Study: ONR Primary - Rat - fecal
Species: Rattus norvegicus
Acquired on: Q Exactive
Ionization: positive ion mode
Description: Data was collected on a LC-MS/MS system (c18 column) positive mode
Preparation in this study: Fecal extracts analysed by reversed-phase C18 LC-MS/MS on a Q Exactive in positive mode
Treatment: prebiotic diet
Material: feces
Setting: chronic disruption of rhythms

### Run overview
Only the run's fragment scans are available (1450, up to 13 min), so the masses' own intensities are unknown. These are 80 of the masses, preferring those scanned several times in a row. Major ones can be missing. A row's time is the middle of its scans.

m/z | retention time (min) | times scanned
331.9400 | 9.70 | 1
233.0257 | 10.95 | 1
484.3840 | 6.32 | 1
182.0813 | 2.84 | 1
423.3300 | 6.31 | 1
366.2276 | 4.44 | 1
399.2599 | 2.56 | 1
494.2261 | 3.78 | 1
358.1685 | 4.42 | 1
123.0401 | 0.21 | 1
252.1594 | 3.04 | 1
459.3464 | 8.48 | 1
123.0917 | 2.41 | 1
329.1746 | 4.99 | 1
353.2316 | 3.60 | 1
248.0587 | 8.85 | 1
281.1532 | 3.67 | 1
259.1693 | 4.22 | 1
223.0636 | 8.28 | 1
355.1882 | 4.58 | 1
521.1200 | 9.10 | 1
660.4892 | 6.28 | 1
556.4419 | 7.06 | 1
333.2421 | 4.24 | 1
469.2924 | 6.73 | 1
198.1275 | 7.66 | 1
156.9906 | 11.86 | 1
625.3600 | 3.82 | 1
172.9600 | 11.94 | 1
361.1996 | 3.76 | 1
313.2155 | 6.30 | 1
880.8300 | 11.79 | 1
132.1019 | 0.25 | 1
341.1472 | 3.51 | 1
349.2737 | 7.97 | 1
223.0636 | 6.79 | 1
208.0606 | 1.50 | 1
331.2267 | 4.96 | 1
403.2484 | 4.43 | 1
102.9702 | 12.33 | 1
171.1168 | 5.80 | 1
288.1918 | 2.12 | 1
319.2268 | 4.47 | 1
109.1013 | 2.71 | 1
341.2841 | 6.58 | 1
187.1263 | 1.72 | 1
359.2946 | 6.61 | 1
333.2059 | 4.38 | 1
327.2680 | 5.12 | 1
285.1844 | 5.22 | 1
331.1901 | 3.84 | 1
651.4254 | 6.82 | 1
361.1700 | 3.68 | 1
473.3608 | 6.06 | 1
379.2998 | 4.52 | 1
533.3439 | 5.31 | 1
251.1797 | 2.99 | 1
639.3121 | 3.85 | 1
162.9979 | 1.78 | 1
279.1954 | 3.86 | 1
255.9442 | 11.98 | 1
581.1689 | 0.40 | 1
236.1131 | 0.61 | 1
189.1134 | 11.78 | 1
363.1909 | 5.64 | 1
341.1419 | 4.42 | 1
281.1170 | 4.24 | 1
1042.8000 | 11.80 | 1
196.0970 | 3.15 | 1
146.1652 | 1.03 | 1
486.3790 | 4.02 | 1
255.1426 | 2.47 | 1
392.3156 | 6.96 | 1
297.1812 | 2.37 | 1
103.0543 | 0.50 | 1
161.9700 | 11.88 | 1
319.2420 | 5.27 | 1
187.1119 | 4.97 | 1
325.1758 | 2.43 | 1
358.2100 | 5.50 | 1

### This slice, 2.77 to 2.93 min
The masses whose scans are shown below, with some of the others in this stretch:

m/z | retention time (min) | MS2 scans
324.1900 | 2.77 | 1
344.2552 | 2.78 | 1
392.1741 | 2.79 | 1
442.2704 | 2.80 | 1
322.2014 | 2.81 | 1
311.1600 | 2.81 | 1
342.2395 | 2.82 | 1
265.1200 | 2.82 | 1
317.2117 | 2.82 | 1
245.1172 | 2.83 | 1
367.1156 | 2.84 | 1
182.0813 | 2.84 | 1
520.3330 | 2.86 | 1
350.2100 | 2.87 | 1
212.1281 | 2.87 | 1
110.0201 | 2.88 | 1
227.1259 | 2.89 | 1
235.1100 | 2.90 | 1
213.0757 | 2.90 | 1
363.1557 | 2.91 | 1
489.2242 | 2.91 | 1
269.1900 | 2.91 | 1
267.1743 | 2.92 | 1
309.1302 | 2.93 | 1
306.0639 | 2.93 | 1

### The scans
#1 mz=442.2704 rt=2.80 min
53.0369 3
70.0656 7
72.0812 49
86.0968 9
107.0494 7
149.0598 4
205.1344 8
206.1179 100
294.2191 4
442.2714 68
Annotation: Assigned ions: 206.1179 C12H16NO2+, 72.0812 C4H10N+. C25H36N3O4+; most likely C25H35N3O4 as [M+H]+. No structure assigned. Class: Phenols.
Ranked candidates for C25H35N3O4 [M+H]+:
  0.17 NCCCCN(CCCNC(=O)CCc1ccc(O)cc1)C(=O)CCc1ccc(O)cc1 (in silico)
  0.03 O=C(CCc1ccc(O)cc1)NCCCCNCCCNC(=O)CCc1ccc(O)cc1 (in silico)
  0.80 not listed

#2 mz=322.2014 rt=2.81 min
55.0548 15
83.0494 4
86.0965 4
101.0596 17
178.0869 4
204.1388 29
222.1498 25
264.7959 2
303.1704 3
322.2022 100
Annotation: Composition C18H28NO4+; not identified further.

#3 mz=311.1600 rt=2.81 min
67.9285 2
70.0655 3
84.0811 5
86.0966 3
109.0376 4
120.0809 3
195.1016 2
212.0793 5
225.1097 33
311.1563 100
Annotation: By mass alone: 120.0809 C8H10N+, 86.0966 C5H12N+, 84.0811 C5H10N+, 70.0655 C4H8N+.

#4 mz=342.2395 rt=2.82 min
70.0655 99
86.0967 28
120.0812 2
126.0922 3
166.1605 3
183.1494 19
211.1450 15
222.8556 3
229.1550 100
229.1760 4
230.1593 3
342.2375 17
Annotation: Fragments: 229.1550 C11H21N2O3+, 211.1450 C11H19N2O2+, 183.1494 C10H19N2O+, 86.0967 C5H12N+, 70.0655 C4H8N+. C17H31N3O4, seen as [M+H]+. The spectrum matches diprotin A, CCC(C)C(N)C(=O)N1CCCC1C(=O)NC(C(=O)O)C(C)CC (MSI level 2). Isomers are not excluded. (Carboxylic acids and derivatives)

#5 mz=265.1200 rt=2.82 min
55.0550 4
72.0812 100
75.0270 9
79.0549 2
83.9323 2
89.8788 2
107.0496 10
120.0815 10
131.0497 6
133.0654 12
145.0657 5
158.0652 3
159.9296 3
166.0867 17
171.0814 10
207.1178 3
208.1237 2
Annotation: By mass alone: 120.0815 C8H10N+, 107.0496 C7H7O+, 72.0812 C4H10N+.

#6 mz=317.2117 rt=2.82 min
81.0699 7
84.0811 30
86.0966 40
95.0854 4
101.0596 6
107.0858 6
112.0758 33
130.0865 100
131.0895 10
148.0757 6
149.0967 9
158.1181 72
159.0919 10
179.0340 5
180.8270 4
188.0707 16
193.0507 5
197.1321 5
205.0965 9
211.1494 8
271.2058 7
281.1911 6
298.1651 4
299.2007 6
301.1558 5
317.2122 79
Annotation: By mass alone: 149.0967 C10H13O+, 112.0758 C6H10NO+, 86.0966 C5H12N+, 84.0811 C5H10N+, 81.0699 C6H9+. Often a marker: 86.0966 (leucine or isoleucine immonium), 84.0811 (lysine or pipecolate immonium); isomers are possible.

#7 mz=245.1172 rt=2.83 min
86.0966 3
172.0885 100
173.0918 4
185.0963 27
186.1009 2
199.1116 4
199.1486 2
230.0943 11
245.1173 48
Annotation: Assigned product ions: 199.1116 C14H15O+, 185.0963 C13H13O+. Composition C15H17O3+; not identified further.

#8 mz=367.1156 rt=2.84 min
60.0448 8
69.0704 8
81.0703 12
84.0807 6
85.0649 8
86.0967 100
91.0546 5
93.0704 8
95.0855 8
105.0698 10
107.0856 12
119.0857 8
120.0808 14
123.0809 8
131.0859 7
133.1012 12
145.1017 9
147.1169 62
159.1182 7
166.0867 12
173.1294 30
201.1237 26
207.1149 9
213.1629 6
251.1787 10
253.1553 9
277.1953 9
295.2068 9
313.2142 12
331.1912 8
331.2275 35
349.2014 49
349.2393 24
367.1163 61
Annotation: By mass alone: 147.1169 C11H15+, 133.1012 C10H13+, 120.0808 C8H10N+, 107.0856 C8H11+, 86.0967 C5H12N+. Often a marker: 86.0967 (leucine or isoleucine immonium); isomers are possible.

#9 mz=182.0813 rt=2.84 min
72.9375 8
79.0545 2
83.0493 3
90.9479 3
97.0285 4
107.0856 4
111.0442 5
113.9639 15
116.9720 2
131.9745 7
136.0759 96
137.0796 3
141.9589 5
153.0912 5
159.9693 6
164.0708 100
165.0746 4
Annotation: Peaks explained: 164.0708 C9H10NO2+, 136.0759 C8H10NO+, 111.0442 C6H7O2+. C9H12NO3+; most likely C9H11NO3 as [M+H]+. No structure assigned.

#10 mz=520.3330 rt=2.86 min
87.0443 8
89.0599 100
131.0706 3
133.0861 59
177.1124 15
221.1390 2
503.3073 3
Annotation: Fragments: 177.1124 C8H17O4+, 133.0861 C6H13O3+, 89.0599 C4H9O2+, 87.0443 C4H7O2+. Neutral formula C22H46O12 ([M+NH4]+); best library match undecaethylene glycol, SMILES OCCOCCOCCOCCOCCOCCOCCOCCOCCOCCOCCO. Class: Organic oxygen compounds / Organooxygen compounds.

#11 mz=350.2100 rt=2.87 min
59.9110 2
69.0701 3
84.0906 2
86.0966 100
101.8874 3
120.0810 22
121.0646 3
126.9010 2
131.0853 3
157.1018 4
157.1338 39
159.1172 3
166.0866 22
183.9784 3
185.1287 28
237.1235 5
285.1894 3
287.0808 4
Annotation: Ranked ion formulas (unconfirmed): C15H32N3O4S+, score 0.47. By mass alone: 157.1338 C8H17N2O+, 120.0810 C8H10N+, 86.0966 C5H12N+. Often a marker: 120.0810 (phenylalanine immonium), 86.0966 (leucine or isoleucine immonium); isomers are possible.

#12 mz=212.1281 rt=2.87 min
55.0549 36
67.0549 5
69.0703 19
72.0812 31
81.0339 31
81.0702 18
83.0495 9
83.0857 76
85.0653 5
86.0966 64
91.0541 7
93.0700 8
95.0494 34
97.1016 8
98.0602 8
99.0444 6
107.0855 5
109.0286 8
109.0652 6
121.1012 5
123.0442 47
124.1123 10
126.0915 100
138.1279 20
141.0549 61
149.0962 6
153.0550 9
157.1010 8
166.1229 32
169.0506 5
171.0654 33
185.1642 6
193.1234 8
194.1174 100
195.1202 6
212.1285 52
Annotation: Composition C11H18NO3+; not identified further.

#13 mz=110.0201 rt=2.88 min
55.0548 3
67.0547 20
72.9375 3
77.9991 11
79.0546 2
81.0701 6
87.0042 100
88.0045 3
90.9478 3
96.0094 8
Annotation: Reads as inorganic or metal-containing ion. A better scan would help confirm this.

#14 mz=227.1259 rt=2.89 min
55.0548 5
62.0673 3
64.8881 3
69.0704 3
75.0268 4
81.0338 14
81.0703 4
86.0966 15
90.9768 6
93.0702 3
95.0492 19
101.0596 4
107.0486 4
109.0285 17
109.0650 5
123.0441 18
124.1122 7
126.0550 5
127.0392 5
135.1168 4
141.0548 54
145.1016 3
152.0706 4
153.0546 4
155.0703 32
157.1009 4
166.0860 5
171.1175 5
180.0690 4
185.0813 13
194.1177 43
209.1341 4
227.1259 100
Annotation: By mass alone: 155.0703 C8H11O3+, 123.0441 C7H7O2+, 109.0285 C6H5O2+, 95.0492 C6H7O+, 86.0966 C5H12N+. Often a marker: 86.0966 (leucine or isoleucine immonium); isomers are possible.

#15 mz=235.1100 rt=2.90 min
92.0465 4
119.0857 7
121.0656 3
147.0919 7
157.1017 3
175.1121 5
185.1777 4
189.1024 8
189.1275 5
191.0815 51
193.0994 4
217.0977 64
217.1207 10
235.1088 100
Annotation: Assigned ions: 217.0977 C12H13N2O2+, 191.0815 C10H11N2O2+, 189.1024 C11H13N2O+, 119.0857 C9H11+. C12H15N2O3+; most likely C12H14N2O3 as [M+H]+. No structure assigned.

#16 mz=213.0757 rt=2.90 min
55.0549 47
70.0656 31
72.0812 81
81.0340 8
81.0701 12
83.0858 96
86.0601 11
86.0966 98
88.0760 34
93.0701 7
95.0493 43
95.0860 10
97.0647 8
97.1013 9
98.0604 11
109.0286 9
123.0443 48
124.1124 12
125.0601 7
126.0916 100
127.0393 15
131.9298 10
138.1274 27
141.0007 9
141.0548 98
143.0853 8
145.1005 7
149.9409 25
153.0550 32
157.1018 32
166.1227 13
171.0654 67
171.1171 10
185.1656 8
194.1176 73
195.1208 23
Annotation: Mass differences fit C2H2O to 171.0654, C2H4O2 to 153.0550. By mass alone: 141.0548 C7H9O3+, 123.0443 C7H7O2+, 95.0493 C6H7O+, 83.0858 C6H11+, 55.0549 C4H7+.

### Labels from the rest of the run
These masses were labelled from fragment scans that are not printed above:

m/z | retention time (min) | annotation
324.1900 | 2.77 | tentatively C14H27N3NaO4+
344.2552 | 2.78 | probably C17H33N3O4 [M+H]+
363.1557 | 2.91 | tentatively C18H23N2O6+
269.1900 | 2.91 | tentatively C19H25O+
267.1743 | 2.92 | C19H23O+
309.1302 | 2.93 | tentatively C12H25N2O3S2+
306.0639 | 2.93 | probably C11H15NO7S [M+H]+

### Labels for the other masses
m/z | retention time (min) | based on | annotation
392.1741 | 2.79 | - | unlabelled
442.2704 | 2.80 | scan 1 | probably C25H35N3O4 [M+H]+
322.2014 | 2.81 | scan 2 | C18H28NO4+
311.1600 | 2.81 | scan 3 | unlabelled
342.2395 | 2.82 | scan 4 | putatively diprotin A or an isomer, C17H31N3O4 [M+H]+
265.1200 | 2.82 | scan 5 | unlabelled
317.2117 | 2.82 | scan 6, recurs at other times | unlabelled (perhaps background, or a peak's tail)
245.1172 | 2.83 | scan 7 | C15H17O3+
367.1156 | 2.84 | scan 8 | unlabelled
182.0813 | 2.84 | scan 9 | probably C9H11NO3 [M+H]+
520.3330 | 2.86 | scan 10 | putatively undecaethylene glycol, C22H46O12 [M+NH4]+, usually a lab contaminant
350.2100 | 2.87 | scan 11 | unlabelled
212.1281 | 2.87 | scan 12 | C11H18NO3+
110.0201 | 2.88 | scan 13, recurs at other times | probably an inorganic or metal-containing ion (perhaps background, or a peak's tail)
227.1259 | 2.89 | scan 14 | unlabelled
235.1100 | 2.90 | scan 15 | probably C12H14N2O3 [M+H]+
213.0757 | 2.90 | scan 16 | unlabelled
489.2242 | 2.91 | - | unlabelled